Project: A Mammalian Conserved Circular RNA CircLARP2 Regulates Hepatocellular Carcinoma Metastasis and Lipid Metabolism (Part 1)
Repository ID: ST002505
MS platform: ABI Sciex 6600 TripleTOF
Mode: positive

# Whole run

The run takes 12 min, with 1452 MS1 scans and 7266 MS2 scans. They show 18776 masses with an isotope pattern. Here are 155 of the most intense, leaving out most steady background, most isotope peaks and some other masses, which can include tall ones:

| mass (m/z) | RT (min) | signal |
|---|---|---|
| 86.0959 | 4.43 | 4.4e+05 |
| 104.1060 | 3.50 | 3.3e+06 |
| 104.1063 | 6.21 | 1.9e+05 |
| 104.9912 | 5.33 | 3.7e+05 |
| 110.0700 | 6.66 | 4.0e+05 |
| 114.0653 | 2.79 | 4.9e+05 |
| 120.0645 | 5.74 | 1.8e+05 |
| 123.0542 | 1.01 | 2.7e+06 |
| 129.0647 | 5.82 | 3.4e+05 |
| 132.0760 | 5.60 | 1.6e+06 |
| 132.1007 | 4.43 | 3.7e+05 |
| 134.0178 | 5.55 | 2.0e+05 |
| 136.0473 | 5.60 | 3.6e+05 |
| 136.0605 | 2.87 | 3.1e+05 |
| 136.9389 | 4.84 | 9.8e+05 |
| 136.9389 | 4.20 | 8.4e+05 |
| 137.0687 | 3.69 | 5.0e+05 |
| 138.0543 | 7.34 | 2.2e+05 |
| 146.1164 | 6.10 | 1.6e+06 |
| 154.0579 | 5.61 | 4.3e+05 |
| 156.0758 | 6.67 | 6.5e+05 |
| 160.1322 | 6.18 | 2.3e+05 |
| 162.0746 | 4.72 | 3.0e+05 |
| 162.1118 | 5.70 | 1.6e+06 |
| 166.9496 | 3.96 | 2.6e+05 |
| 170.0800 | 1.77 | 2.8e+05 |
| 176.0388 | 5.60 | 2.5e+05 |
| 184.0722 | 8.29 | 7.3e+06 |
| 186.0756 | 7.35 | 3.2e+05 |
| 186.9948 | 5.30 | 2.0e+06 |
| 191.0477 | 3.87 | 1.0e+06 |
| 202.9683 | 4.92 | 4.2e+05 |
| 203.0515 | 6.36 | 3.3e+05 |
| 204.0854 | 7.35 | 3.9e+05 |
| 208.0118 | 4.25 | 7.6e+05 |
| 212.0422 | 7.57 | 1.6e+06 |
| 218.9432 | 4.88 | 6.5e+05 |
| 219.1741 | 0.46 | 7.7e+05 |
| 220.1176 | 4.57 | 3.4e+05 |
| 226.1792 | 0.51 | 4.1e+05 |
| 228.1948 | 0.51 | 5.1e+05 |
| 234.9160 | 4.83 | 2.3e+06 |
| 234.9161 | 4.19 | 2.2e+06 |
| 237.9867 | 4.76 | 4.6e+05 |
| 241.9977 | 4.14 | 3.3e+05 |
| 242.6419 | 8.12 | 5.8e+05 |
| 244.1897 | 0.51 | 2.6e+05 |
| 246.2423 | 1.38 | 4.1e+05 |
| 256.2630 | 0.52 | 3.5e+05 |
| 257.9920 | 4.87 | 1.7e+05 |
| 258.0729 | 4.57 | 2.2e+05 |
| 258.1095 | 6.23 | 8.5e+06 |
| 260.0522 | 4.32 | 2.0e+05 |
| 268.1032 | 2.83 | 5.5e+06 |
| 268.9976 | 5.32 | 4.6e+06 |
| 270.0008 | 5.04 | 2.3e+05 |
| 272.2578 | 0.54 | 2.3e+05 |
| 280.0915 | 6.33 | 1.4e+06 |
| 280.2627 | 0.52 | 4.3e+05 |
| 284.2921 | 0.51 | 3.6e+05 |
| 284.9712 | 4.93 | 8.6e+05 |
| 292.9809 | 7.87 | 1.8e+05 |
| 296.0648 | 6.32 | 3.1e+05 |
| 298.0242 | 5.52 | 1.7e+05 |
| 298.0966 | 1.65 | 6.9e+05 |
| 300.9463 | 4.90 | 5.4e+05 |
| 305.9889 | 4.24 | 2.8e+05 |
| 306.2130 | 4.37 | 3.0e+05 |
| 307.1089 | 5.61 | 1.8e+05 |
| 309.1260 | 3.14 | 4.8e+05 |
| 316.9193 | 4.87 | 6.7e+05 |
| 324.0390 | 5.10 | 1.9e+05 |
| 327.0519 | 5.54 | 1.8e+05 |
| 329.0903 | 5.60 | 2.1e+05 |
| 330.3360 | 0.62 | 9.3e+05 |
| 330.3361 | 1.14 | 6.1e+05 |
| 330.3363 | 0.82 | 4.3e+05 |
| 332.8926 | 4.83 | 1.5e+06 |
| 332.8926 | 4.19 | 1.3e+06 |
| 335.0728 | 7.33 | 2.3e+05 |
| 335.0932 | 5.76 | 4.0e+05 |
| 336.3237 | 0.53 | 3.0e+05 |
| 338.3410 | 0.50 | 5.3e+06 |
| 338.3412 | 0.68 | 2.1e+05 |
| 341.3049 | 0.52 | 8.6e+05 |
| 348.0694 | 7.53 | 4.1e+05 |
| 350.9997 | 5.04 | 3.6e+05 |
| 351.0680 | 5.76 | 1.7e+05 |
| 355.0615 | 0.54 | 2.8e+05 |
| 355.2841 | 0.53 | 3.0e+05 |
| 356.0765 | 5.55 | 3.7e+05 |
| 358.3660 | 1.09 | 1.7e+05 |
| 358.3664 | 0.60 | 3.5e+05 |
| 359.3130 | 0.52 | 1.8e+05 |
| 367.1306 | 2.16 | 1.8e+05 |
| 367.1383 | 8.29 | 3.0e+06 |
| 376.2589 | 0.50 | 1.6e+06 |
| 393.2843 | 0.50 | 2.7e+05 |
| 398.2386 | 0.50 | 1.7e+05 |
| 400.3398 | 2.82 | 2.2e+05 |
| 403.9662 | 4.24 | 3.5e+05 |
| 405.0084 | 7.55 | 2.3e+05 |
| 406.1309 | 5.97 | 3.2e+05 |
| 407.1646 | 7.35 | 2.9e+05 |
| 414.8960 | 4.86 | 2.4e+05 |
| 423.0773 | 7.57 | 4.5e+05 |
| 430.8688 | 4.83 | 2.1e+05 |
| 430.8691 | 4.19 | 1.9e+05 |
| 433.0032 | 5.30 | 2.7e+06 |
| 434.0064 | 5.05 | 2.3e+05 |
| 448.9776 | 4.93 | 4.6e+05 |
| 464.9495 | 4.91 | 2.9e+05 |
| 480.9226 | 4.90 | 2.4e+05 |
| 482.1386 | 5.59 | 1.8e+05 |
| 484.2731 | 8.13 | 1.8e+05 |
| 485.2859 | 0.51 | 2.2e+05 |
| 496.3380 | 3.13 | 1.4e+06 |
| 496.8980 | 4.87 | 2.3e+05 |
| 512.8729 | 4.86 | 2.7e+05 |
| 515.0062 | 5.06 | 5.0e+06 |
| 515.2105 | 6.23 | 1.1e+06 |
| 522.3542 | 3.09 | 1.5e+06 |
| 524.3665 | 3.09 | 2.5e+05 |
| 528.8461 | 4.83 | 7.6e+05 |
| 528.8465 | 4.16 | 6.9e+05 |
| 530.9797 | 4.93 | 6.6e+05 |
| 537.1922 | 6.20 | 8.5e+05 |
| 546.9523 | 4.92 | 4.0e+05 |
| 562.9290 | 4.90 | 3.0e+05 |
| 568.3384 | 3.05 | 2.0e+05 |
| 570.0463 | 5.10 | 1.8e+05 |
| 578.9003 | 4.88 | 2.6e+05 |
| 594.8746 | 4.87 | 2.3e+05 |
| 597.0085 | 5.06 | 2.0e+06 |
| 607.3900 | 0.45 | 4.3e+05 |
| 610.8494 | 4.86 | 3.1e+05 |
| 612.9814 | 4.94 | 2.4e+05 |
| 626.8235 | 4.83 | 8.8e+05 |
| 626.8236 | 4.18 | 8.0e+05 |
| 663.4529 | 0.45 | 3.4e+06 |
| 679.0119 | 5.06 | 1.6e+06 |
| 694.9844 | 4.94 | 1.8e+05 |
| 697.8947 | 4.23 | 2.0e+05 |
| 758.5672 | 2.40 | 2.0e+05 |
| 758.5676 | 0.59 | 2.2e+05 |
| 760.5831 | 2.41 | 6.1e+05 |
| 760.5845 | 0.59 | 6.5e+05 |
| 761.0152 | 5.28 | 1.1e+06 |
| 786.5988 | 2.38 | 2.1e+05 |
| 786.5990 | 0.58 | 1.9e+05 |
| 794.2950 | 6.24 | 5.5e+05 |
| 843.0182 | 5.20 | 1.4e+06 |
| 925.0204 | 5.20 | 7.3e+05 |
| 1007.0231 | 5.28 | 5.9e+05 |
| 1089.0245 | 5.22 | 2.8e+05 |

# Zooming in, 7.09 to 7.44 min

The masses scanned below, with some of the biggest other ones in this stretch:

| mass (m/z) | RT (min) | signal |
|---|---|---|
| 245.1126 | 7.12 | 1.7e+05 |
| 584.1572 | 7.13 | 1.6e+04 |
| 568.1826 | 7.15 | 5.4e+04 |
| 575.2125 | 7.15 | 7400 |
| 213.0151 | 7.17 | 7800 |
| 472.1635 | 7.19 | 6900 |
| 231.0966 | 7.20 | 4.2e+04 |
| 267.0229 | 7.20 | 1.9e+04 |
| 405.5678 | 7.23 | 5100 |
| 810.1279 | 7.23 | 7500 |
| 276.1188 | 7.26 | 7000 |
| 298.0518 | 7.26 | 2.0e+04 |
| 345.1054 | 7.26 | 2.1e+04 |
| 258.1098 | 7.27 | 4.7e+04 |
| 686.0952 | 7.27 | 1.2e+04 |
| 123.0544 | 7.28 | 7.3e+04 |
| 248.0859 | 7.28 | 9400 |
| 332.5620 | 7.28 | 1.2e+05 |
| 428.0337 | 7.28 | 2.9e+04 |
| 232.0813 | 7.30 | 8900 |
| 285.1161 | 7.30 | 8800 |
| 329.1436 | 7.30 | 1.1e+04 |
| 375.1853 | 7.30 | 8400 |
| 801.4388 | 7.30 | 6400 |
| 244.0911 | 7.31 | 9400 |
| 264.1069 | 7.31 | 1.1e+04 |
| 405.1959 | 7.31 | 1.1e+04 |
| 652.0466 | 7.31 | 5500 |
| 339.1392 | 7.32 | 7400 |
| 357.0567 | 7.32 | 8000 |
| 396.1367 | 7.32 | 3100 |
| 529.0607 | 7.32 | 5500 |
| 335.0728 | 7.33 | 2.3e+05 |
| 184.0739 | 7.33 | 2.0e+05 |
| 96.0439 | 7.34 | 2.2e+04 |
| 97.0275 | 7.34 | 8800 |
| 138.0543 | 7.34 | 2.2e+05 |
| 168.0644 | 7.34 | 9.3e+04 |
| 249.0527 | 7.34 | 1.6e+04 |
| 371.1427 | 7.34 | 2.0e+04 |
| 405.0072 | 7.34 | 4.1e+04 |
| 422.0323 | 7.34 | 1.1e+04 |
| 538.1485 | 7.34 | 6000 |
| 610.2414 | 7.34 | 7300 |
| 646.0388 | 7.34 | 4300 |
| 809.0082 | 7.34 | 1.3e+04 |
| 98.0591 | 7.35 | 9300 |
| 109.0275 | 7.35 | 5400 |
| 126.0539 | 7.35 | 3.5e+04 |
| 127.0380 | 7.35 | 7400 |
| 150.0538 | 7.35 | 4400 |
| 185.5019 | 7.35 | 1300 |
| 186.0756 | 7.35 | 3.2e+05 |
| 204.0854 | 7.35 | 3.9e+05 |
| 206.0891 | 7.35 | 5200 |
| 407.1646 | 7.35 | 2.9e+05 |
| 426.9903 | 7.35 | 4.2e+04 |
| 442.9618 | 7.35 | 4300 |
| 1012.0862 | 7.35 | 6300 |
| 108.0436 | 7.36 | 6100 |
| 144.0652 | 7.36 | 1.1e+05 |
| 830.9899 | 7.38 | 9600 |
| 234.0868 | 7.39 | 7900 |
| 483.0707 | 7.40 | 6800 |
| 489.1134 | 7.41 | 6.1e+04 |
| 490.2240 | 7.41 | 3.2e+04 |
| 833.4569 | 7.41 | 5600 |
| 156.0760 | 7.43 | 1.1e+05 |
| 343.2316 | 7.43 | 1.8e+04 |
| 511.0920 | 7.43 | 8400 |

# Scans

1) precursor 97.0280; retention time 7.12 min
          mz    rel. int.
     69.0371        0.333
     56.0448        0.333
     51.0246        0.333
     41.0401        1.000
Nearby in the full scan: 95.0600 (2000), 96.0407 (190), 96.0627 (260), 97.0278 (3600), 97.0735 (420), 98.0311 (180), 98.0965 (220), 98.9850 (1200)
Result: Tentative composition C5H5O2+. This scan alone may not settle the call. Confidence 0.90.
Fragment ions: 41.0401 C3H5+ (C2O2 lost)
Structure candidates for C5H4O2 [M+H]+, most likely first: Furfural, O=Cc1ccco1 (0.26); 2-Pyrone, O=c1cccco1 (0.06); 4-Pyrone, O=c1ccocc1 (0.03); not listed (0.65)

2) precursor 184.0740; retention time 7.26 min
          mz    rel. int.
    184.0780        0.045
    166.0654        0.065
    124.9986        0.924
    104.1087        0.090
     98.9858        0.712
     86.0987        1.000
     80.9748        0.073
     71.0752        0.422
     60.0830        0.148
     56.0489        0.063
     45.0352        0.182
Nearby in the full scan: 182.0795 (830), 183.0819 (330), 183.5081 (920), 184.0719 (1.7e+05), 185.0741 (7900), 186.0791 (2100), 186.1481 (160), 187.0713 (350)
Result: The ion is C5H15NO4P+. This scan alone may not settle the call. Much of the strong signal is not assigned to this ion.

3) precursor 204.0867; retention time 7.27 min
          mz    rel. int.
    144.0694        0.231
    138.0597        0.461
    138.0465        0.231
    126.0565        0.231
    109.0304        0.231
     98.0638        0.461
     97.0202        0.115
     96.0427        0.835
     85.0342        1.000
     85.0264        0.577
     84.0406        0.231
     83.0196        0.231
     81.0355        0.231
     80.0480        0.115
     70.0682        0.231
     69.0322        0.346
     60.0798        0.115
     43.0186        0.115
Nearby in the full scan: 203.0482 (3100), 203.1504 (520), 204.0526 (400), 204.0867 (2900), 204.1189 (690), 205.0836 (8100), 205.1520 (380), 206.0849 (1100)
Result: The ion is C8H14NO5+. Much of the strong signal is not assigned to this ion.

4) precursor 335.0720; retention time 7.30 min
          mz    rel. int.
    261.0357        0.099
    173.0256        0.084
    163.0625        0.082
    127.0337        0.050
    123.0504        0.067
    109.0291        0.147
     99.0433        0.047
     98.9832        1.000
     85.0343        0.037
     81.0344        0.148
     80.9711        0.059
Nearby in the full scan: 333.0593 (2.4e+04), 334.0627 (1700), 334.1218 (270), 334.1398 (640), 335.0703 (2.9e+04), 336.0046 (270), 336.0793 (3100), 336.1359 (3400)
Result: Likely formula C9H19O11P ([M+H]+, ion C9H20O11P+). Confidence 0.98. Likely class: Glycerophospholipids.
Fragment ions: 261.0357 C6H14O9P+ (C3H6O2 lost); 109.0291 C6H5O2+; 99.0433 C5H7O2+; 98.9832 H4O4P+; 81.0344 C5H5O+
Structure candidates for C9H19O11P [M+H]+, most likely first: Glycerylphosphoinositol, O=P(O)(OCC(O)CO)OC1C(O)C(O)C(O)C(O)C1O (0.39); O=P(O)(OCC(O)CO)OC1OC(CO)C(O)C(O)C1O (0.04); O=P(O)(OC(CO)CO)OC1C(O)C(O)C(O)C(O)C1O (in silico) (0.03); not listed (0.54)

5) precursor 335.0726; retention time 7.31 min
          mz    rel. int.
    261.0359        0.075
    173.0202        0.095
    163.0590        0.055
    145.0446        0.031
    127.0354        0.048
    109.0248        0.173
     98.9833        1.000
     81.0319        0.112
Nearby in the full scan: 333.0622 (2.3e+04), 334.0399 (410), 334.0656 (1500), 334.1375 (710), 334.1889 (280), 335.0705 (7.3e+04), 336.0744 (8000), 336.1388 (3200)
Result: Likely formula C9H19O11P ([M+H]+, ion C9H20O11P+). Confidence 1.00. Likely class: Glycerophospholipids.
Fragment ions: 261.0359 C6H14O9P+ (C3H6O2 lost); 173.0202 C3H10O6P+ (C6H10O5 lost); 163.0590 C6H11O5+ (C3H9O6P lost); 98.9833 H4O4P+; 81.0319 C5H5O+
Structure candidates for C9H19O11P [M+H]+, most likely first: Glycerylphosphoinositol, O=P(O)(OCC(O)CO)OC1C(O)C(O)C(O)C(O)C1O (0.39); O=P(O)(OCC(O)CO)OC1OC(CO)C(O)C(O)C1O (0.04); O=P(O)(OC(CO)CO)OC1C(O)C(O)C(O)C(O)C1O (in silico) (0.03); not listed (0.54)

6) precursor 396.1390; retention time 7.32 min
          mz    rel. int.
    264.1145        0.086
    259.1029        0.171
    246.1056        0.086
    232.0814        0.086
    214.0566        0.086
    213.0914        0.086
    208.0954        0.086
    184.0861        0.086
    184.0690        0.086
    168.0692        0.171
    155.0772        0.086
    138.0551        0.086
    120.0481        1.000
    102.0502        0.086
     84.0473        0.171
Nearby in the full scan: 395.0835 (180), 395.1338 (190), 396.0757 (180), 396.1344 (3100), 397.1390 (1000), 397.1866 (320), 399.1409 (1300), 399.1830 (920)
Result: Likely formula C17H21N3O8 ([M+H]+, ion C17H22N3O8+). Much of the strong signal is not assigned to this ion.

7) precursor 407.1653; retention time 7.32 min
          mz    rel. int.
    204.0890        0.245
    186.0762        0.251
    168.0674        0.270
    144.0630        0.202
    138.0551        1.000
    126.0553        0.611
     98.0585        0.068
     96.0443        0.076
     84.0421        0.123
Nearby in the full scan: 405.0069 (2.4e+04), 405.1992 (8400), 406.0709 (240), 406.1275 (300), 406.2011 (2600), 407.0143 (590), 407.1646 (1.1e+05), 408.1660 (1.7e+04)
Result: Elutes with scan 3, and the two masses fit one molecule, C8H13NO5, as [M+H]+ there and [2M+H]+ here. Without that clue: Tentatively NAGOS-2, CC(=O)NC1C(O)OC(CO)C(OC2OC(CO)C(O)C(O)C2NC(C)=O)C1O (C16H28N2O11, [M+H-H2O]+). Confidence 0.69. Likely class: Organooxygen compounds.
Fragment ions: 186.0762 C8H12NO4+; 138.0551 C7H8NO2+; 126.0553 C6H8NO2+; 98.0585 C5H8NO+; 96.0443 C5H6NO+
Structure candidates for C16H28N2O11 [M+H-H2O]+, most likely first: NAGOS-2, CC(=O)NC1C(O)OC(CO)C(OC2OC(CO)C(O)C(O)C2NC(C)=O)C1O (0.69); GlcpNAc-(1->3)-GalpNAc, CC(=O)NC1C(OC2C(O)C(CO)OC(O)C2NC(C)=O)OC(CO)C(O)C1O (0.07); CC(=O)NC1C(O)OC(COC2OC(CO)C(O)C(O)C2NC(C)=O)C(O)C1O (0.03); not listed (0.21)

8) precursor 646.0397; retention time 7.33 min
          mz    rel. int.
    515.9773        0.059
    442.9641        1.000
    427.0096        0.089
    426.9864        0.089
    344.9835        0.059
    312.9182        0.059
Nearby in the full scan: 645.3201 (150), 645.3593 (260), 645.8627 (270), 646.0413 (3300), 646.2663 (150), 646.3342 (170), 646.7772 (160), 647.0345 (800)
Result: Reads as inorganic or metal-containing ion. Confidence 0.80.

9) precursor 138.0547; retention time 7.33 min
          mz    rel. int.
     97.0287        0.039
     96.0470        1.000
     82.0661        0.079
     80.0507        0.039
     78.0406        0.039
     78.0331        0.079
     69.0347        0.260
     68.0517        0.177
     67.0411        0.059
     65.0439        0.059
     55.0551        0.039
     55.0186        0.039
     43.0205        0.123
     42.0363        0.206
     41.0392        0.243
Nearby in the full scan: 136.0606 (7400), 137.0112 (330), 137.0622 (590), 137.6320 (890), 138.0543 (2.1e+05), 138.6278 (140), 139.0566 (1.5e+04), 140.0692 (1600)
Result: Elutes with scan 7, which has this ion among its fragments, so it may be a piece formed before the scan. Going by this scan only: The ion is C7H8NO2+. Possibly formed in the source. Much of the strong signal is not assigned to this ion.

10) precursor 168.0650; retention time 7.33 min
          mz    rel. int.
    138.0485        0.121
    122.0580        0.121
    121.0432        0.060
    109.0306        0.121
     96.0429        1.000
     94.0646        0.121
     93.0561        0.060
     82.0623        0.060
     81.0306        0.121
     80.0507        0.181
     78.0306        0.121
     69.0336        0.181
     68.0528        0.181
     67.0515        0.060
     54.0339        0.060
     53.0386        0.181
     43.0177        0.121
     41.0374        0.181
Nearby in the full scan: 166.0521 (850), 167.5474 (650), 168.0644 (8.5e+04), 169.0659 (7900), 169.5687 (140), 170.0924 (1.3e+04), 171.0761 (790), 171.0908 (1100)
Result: The ion is C8H10NO3+. Possibly formed in the source. Confidence 0.99.
Fragment ions: 96.0429 C5H6NO+ (C3H4O2 lost); 94.0646 C6H8N+ (C2H2O3 lost); 80.0507 C5H6N+ (C3H4O3 lost); 69.0336 C4H5O+ (C4H5NO2 lost); 54.0339 C3H4N+ (C5H6O3 lost); 53.0386 C4H5+ (C4H5NO3 lost); 43.0177 C2H3O+ (C6H7NO2 lost); 41.0374 C3H5+ (C5H5NO3 lost)

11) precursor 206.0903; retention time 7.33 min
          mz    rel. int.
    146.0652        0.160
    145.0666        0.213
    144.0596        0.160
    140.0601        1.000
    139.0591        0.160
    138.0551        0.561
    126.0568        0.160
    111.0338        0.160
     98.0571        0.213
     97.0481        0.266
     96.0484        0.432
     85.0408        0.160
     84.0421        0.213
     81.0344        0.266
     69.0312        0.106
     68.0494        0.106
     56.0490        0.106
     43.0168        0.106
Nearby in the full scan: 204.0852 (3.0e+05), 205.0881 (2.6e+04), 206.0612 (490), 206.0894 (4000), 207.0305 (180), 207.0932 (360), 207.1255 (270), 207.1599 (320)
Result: Fragments with one fitting formula: 85.0408 C3H5N2O+, 81.0344 C5H5O+, 68.0494 C4H6N+, 56.0490 C3H6N+, 43.0168 C2H3O+. No formula scored well. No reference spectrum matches.

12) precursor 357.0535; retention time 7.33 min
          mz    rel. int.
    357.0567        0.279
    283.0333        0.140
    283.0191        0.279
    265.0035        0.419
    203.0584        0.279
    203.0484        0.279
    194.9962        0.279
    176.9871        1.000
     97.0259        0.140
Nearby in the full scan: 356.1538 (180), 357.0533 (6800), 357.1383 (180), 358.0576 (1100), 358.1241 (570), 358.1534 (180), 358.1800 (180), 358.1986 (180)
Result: The ion is C9H19NaO11P+. Another ion of the same compound would help confirm this.

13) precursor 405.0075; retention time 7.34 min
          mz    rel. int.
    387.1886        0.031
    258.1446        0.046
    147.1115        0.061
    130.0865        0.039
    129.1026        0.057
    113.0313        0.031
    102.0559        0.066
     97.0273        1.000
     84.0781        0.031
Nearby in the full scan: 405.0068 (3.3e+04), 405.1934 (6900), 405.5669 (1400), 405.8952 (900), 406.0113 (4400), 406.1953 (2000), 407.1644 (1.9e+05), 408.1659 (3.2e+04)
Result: [M+H]+ of C9H14N2O12P2. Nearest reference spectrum Uridine 5'-diphosphate, O=c1ccn(C2OC(COP(=O)(O)OP(=O)(O)O)C(O)C2O)c(=O)[nH]1; the fit is partial, so an isomer is as likely. (Pyrimidine nucleotides).
Fragment ions: 97.0273 C5H5O2+

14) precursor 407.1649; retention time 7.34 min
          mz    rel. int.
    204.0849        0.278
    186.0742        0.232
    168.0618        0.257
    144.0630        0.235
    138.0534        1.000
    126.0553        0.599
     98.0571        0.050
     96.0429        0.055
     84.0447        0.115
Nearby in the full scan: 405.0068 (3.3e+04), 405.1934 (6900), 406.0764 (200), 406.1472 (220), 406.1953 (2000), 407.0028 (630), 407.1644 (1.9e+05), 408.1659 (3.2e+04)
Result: Comes out with scan 3, and together they fit one molecule, C8H13NO5, as [M+H]+ there and [2M+H]+ here. Going by this scan only: Tentatively NAGOS-2, CC(=O)NC1C(O)OC(CO)C(OC2OC(CO)C(O)C(O)C2NC(C)=O)C1O (C16H28N2O11, [M+H-H2O]+). Confidence 0.69. Likely class: Organooxygen compounds.
Fragment ions: 204.0849 C8H14NO5+; 186.0742 C8H12NO4+; 138.0534 C7H8NO2+; 126.0553 C6H8NO2+; 96.0429 C5H6NO+; 84.0447 C4H6NO+
Structure candidates for C16H28N2O11 [M+H-H2O]+, most likely first: NAGOS-2, CC(=O)NC1C(O)OC(CO)C(OC2OC(CO)C(O)C(O)C2NC(C)=O)C1O (0.69); GlcpNAc-(1->3)-GalpNAc, CC(=O)NC1C(OC2C(O)C(CO)OC(O)C2NC(C)=O)OC(CO)C(O)C1O (0.07); CC(=O)NC1C(O)OC(COC2OC(CO)C(O)C(O)C2NC(C)=O)C(O)C1O (0.03); not listed (0.21)

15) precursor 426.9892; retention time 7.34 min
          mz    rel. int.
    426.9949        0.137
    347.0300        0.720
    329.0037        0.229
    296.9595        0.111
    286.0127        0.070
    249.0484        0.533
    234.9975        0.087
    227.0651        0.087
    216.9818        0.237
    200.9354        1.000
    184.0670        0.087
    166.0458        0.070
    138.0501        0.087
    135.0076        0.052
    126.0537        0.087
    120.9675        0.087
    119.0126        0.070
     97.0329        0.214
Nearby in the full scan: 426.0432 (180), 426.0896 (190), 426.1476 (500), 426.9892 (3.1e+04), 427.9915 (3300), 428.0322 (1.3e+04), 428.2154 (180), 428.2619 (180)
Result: Comes out with scan 13, and the two masses fit one molecule, C9H14N2O12P2, as [M+H]+ there and [M+Na]+ here. Tentative: Uridine 5'-diphosphate (C9H14N2O12P2, [M+Na]+), O=c1ccn(C2OC(COP(=O)(O)OP(=O)(O)O)C(O)C2O)c(=O)[nH]1, or a close isomer. (Nucleosides, nucleotides, and analogues > Pyrimidine nucleotides).
Fragment ions: 426.9949 C9H14N2NaO12P2+ precursor; 200.9354 C2H3O7P2+; 166.0458 C6H9NNaO3+; 120.9675 C2H2O4P+

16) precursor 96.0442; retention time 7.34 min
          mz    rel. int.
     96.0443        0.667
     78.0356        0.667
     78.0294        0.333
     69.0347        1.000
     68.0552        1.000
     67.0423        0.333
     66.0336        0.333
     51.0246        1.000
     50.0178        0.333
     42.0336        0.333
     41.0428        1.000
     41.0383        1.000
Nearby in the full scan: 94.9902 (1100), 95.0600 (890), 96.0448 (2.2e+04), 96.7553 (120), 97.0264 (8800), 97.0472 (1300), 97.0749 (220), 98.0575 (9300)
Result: Elutes with scan 10, which has this ion among its fragments, so it may be a piece formed before the scan. Without that clue: Likely formula C5H5NO ([M+H]+, ion C5H6NO+).

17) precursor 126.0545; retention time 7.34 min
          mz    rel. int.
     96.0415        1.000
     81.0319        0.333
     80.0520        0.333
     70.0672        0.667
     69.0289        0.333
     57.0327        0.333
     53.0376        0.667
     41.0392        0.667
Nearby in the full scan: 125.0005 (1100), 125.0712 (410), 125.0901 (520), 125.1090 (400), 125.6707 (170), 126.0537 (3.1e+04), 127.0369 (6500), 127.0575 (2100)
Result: Comes out with scan 7, which has this ion among its fragments, so it may be a piece broken off in the ion source. Going by this scan only: Tentative composition C6H8NO2+. Possibly formed in the source.

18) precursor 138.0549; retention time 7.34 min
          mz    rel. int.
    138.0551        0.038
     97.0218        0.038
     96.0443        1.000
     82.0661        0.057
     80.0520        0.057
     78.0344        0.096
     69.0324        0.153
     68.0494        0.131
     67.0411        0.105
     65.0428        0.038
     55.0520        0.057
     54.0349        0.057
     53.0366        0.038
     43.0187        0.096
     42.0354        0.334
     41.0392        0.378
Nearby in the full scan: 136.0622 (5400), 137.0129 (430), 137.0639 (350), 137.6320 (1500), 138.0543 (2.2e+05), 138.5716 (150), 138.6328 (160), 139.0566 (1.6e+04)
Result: Elutes with scan 7, which has this ion among its fragments, so it may be a piece broken off in the ion source. Without that clue: The ion is C7H8NO2+. Confidence 1.00.
Fragment ions: 138.0551 C7H8NO2+ precursor; 96.0443 C5H6NO+ (C2H2O lost); 82.0661 C5H8N+ (C2O2 lost); 78.0344 C5H4N+ (C2H4O2 lost); 69.0324 C4H5O+ (C3H3NO lost); 68.0494 C4H6N+ (C3H2O2 lost); 54.0349 C3H4N+ (C4H4O2 lost); 43.0187 C2H3O+ (C5H5NO lost); 41.0392 C3H5+ (C4H3NO2 lost)

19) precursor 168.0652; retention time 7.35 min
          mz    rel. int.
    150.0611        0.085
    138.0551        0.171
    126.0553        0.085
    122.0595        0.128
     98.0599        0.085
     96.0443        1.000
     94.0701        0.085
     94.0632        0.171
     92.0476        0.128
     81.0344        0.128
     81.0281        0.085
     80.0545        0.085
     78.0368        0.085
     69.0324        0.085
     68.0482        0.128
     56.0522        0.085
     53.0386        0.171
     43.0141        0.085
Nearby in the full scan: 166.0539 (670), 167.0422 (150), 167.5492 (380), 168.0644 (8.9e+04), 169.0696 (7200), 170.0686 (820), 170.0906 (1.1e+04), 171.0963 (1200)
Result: The ion is C8H10NO3+. Possibly formed in the source. Confidence 0.99.
Fragment ions: 138.0551 C7H8NO2+ (CH2O lost); 126.0553 C6H8NO2+ (C2H2O lost); 122.0595 C7H8NO+ (CH2O2 lost); 98.0599 C5H8NO+ (C3H2O2 lost); 96.0443 C5H6NO+ (C3H4O2 lost); 81.0344 C5H5O+ (C3H5NO2 lost); 69.0324 C4H5O+ (C4H5NO2 lost); 68.0482 C4H6N+ (C4H4O3 lost); 53.0386 C4H5+ (C4H5NO3 lost)

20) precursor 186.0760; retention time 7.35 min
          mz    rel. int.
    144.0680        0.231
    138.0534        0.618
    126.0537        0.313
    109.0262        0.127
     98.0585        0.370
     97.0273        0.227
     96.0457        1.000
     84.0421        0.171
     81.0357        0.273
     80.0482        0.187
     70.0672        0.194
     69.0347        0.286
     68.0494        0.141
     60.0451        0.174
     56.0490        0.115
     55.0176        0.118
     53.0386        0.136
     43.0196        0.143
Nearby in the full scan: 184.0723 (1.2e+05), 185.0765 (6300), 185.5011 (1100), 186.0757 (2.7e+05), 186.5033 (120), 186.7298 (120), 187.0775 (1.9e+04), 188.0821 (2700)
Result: Elutes with scan 7, whose fragments include this mass, so it may be a piece broken off in the ion source. From this scan alone: The ion is C8H12NO4+. Confidence 1.00.
Fragment ions: 138.0534 C7H8NO2+ (CH4O2 lost); 126.0537 C6H8NO2+ (C2H4O2 lost); 98.0585 C5H8NO+ (C3H4O3 lost); 97.0273 C5H5O2+ (C3H7NO2 lost); 96.0457 C5H6NO+ (C3H6O3 lost); 80.0482 C5H6N+ (C3H6O4 lost); 69.0347 C4H5O+ (C4H7NO3 lost); 68.0494 C4H6N+ (C4H6O4 lost); 60.0451 C2H6NO+ (C6H6O3 lost); 56.0490 C3H6N+ (C5H6O4 lost); 55.0176 C3H3O+ (C5H9NO3 lost); 53.0386 C4H5+ (C4H7NO4 lost)

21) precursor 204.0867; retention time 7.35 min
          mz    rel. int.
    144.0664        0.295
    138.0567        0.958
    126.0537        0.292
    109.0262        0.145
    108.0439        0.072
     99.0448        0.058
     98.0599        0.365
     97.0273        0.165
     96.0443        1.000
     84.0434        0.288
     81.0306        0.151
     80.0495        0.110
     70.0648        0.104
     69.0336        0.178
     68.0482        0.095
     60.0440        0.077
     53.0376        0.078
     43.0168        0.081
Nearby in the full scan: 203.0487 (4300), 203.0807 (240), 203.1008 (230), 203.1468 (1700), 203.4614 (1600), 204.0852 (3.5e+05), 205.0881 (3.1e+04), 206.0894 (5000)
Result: Elutes with scan 14, whose fragments include this mass, so it may be a piece formed before the scan. Going by this scan only: The ion is C8H14NO5+. Confidence 1.00. Likely class: Organooxygen compounds.
Fragment ions: 144.0664 C6H10NO3+ (C2H4O2 lost); 126.0537 C6H8NO2+ (C2H6O3 lost); 108.0439 C6H6NO+; 99.0448 C5H7O2+ (C3H7NO3 lost); 98.0599 C5H8NO+ (C3H6O4 lost); 97.0273 C5H5O2+ (C3H9NO3 lost); 96.0443 C5H6NO+ (C3H8O4 lost); 84.0434 C4H6NO+ (C4H8O4 lost); 80.0495 C5H6N+ (C3H8O5 lost); 70.0648 C4H8N+ (C4H6O5 lost); 69.0336 C4H5O+ (C4H9NO4 lost); 68.0482 C4H6N+ (C4H8O5 lost); 60.0440 C2H6NO+ (C6H8O4 lost); 53.0376 C4H5+ (C4H9NO5 lost); 43.0168 C2H3O+ (C6H11NO4 lost)

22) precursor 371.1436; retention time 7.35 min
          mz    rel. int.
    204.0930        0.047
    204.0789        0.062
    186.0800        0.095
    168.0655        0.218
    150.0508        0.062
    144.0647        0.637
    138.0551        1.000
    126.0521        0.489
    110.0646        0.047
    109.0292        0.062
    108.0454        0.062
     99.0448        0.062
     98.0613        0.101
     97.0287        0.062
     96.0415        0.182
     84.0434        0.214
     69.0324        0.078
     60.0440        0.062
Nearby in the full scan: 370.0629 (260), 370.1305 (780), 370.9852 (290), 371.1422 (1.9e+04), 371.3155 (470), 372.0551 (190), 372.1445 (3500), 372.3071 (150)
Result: Likely formula C16H22N2O8 ([M+H]+, ion C16H23N2O8+). Confidence 0.77.
Fragment ions: 204.0789 C15H10N+; 168.0655 C8H10NO3+; 144.0647 C6H10NO3+; 138.0551 C7H8NO2+; 109.0292 C6H5O2+; 108.0454 C6H6NO+; 99.0448 C5H7O2+; 98.0613 C5H8NO+; 97.0287 C5H5O2+; 84.0434 C4H6NO+; 69.0324 C4H5O+; 60.0440 C2H6NO+

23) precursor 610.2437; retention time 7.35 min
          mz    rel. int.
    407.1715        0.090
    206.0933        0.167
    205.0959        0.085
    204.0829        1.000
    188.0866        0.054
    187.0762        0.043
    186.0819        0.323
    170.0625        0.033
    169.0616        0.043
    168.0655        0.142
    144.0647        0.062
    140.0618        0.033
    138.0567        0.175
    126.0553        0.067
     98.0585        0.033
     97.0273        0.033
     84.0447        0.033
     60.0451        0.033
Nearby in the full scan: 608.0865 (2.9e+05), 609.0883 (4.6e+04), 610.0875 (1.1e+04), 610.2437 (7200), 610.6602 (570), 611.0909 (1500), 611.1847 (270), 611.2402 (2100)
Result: Tentative composition C24H40N3O15+. This scan alone may not settle the call. The spectrum may be mixed.

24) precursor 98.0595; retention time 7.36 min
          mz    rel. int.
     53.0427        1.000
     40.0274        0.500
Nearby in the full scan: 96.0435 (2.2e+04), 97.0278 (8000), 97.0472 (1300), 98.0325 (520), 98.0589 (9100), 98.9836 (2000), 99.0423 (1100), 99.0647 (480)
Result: Tentative composition C5H8NO+. Possibly formed in the source. Much of the strong signal is not assigned to this ion.

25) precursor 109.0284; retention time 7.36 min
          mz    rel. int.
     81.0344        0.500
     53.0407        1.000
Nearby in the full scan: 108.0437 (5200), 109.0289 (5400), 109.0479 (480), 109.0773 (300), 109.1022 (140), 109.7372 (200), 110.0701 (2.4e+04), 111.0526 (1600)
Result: The ion is C6H5O2+. This scan alone may not settle the call. Much of the strong signal is not assigned to this ion.

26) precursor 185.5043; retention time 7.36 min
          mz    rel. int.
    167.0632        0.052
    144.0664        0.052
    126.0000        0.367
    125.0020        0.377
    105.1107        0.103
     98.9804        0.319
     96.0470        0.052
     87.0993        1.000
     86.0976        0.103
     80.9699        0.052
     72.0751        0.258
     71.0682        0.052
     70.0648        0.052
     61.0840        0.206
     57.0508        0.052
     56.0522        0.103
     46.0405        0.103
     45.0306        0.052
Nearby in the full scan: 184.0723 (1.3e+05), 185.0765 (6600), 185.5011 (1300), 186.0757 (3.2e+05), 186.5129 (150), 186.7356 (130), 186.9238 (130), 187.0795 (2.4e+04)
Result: No formula scored well. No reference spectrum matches.

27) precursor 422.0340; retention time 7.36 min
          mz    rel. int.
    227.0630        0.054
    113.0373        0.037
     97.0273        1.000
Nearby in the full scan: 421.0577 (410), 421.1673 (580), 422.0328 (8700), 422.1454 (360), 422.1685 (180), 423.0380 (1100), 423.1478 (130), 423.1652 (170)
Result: Appears at about the same time as scan 13, and together they fit one molecule, C9H14N2O12P2, as [M+H]+ there and [M+NH4]+ here. Likely Uridine 5'-diphosphate, O=c1ccn(C2OC(COP(=O)(O)OP(=O)(O)O)C(O)C2O)c(=O)[nH]1 (C9H14N2O12P2, [M+NH4]+). Confidence 0.88. Likely class: Pyrimidine nucleotides.
Fragment ions: 97.0273 C5H5O2+
Structure candidates for C9H14N2O12P2 [M+NH4]+, most likely first: Uridine 5'-diphosphate, O=c1ccn(C2OC(COP(=O)(O)OP(=O)(O)O)C(O)C2O)c(=O)[nH]1 (0.88); not listed (0.12)

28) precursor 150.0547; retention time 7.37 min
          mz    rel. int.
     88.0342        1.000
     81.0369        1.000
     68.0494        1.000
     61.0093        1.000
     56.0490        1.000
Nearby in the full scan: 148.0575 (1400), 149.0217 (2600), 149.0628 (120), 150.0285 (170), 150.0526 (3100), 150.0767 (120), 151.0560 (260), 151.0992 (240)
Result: The ion is C8H8NO2+. Another ion of the same compound would help confirm this. Much of the strong signal is not assigned to this ion.

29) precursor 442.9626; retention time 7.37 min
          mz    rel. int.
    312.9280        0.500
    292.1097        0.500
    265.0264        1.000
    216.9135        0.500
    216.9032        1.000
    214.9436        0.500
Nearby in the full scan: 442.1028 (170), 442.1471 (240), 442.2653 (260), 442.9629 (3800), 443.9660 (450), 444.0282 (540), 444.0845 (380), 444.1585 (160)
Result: Elutes with scan 27, and together they fit one molecule, C9H14N2O12P2, as [M+NH4]+ there and [M+K]+ here. That would make the ion C9H14KN2O12P2+.

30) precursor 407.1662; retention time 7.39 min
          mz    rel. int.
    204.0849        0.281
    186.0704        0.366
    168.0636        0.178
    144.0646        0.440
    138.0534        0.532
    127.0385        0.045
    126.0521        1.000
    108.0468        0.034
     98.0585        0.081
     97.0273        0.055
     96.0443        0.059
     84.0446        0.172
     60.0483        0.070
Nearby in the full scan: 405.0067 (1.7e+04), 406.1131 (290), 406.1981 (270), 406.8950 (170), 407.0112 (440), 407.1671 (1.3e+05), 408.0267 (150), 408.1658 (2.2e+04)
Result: Comes out with scan 3, and together they fit one molecule, C8H13NO5, as [M+H]+ there and [2M+H]+ here. So this ion is probably C16H27N2O10+.
Fragment ions: 204.0849 C8H14NO5+; 144.0646 C6H10NO3+; 138.0534 C7H8NO2+; 127.0385 C6H7O3+; 98.0585 C5H8NO+; 97.0273 C5H5O2+; 96.0443 C5H6NO+; 84.0446 C4H6NO+

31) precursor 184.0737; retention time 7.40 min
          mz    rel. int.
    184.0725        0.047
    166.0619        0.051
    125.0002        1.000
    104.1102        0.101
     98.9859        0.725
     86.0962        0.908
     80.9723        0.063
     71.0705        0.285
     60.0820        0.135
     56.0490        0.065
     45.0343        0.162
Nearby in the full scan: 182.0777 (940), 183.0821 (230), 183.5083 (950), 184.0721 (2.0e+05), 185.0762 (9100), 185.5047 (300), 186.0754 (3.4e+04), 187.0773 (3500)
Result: The ion is C5H15NO4P+. Confidence 1.00.
Fragment ions: 184.0725 C5H15NO4P+ precursor; 166.0619 C5H13NO3P+ (H2O lost); 125.0002 C2H6O4P+ (C3H9N lost); 86.0962 C5H12N+ (H3PO4 lost); 80.9723 H2O3P+ (C5H13NO lost); 60.0820 C3H10N+ (C2H5O4P lost); 56.0490 C3H6N+; 45.0343 C2H5O+ (C3H10NO3P lost)

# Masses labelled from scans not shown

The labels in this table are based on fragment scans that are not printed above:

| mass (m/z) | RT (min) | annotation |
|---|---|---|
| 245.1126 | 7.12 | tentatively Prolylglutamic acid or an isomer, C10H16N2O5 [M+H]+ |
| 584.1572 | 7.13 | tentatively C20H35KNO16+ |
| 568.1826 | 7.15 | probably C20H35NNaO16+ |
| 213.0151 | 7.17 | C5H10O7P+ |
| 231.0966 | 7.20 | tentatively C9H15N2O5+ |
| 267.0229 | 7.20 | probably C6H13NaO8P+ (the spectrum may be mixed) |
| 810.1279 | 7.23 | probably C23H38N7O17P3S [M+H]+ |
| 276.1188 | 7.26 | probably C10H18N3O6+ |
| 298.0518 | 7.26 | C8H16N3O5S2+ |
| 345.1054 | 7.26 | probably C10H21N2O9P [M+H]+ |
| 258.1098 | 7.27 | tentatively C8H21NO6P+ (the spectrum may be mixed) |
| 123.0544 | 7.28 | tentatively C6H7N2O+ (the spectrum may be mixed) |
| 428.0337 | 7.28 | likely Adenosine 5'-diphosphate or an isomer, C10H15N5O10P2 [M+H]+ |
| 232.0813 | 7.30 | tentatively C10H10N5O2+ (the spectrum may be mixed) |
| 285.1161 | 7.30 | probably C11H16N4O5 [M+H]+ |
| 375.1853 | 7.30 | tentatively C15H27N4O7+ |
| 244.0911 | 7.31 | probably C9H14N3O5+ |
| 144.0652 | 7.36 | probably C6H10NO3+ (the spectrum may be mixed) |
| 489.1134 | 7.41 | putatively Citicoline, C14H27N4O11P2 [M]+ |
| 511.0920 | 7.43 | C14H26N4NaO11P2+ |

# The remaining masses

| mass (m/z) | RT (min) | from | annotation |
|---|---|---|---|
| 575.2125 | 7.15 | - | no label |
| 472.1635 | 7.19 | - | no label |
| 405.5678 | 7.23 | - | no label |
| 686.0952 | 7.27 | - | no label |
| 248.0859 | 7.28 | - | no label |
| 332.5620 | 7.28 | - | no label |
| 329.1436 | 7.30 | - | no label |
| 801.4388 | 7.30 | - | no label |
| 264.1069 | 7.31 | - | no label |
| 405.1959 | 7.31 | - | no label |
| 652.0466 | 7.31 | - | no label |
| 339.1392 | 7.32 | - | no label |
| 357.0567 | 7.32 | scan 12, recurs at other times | probably C9H19NaO11P+ (perhaps background, or a peak's tail) |
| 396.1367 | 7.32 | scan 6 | probably C17H21N3O8 [M+H]+ (the spectrum may be mixed) |
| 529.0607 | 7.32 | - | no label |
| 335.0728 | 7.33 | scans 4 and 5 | probably C9H19O11P [M+H]+ |
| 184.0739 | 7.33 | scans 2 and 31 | probably C5H15NO4P+ (the spectrum may be mixed) |
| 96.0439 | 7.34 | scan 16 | probably C5H5NO [M+H]+ |
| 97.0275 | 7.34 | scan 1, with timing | C5H5O2+, probably an in-source fragment of the molecule that gives 422.0323 (likely Uridine 5'-diphosphate) |
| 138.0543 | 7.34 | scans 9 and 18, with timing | C7H8NO2+, probably an in-source fragment of the molecule that gives 407.1646 (tentatively NAGOS-2) |
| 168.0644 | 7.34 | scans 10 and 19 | C8H10NO3+ |
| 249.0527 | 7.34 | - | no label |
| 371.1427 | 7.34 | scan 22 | probably C16H22N2O8 [M+H]+ |
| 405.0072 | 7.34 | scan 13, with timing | probably [M+H]+ of the molecule that gives 422.0323 (likely Uridine 5'-diphosphate) |
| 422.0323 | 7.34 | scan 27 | likely Uridine 5'-diphosphate, C9H14N2O12P2 [M+NH4]+ |
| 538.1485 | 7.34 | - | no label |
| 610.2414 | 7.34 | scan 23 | tentatively C24H40N3O15+ (the spectrum may be mixed) |
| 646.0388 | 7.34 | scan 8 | probably an inorganic or metal-containing ion |
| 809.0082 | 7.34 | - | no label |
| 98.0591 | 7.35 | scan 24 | tentatively C5H8NO+ (the spectrum may be mixed) |
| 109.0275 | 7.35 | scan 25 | probably C6H5O2+ (the spectrum may be mixed) |
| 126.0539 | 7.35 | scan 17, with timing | C6H8NO2+, probably an in-source fragment of the molecule that gives 407.1646 (tentatively NAGOS-2) |
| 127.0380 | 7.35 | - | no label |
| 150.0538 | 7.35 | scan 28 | probably C8H8NO2+ (the spectrum may be mixed) |
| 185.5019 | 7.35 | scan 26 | no label |
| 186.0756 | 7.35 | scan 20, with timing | C8H12NO4+, probably an in-source fragment of the molecule that gives 407.1646 (tentatively NAGOS-2) |
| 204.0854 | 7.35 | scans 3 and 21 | probably C8H14NO5+ (the spectrum may be mixed) |
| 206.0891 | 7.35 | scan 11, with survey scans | probably an isotope peak of 204.0854 |
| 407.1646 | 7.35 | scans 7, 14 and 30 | tentatively NAGOS-2, C16H28N2O11 [M+H-H2O]+ |
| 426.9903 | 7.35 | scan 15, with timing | probably [M+Na]+ of the molecule that gives 422.0323 (likely Uridine 5'-diphosphate) |
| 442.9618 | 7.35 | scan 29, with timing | probably [M+K]+ of the molecule that gives 422.0323 (likely Uridine 5'-diphosphate) |
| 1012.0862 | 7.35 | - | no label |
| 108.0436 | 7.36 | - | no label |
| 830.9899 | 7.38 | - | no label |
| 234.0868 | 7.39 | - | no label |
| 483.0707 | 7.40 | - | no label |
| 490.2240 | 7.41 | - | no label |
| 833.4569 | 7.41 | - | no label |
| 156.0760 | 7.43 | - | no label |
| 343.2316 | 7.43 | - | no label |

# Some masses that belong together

- At 7.34 min, 5 masses probably come from one molecule, likely Uridine 5'-diphosphate (C9H14N2O12P2): 422.0323 [M+NH4]+, 405.0072 [M+H]+, 426.9903 [M+Na]+, 442.9618 [M+K]+ and 97.0275 fragment.
- At 7.35 min, 4 masses probably come from one molecule, tentatively NAGOS-2 (C16H28N2O11): 407.1646 [M+H-H2O]+, 126.0539 fragment, 138.0543 fragment and 186.0756 fragment.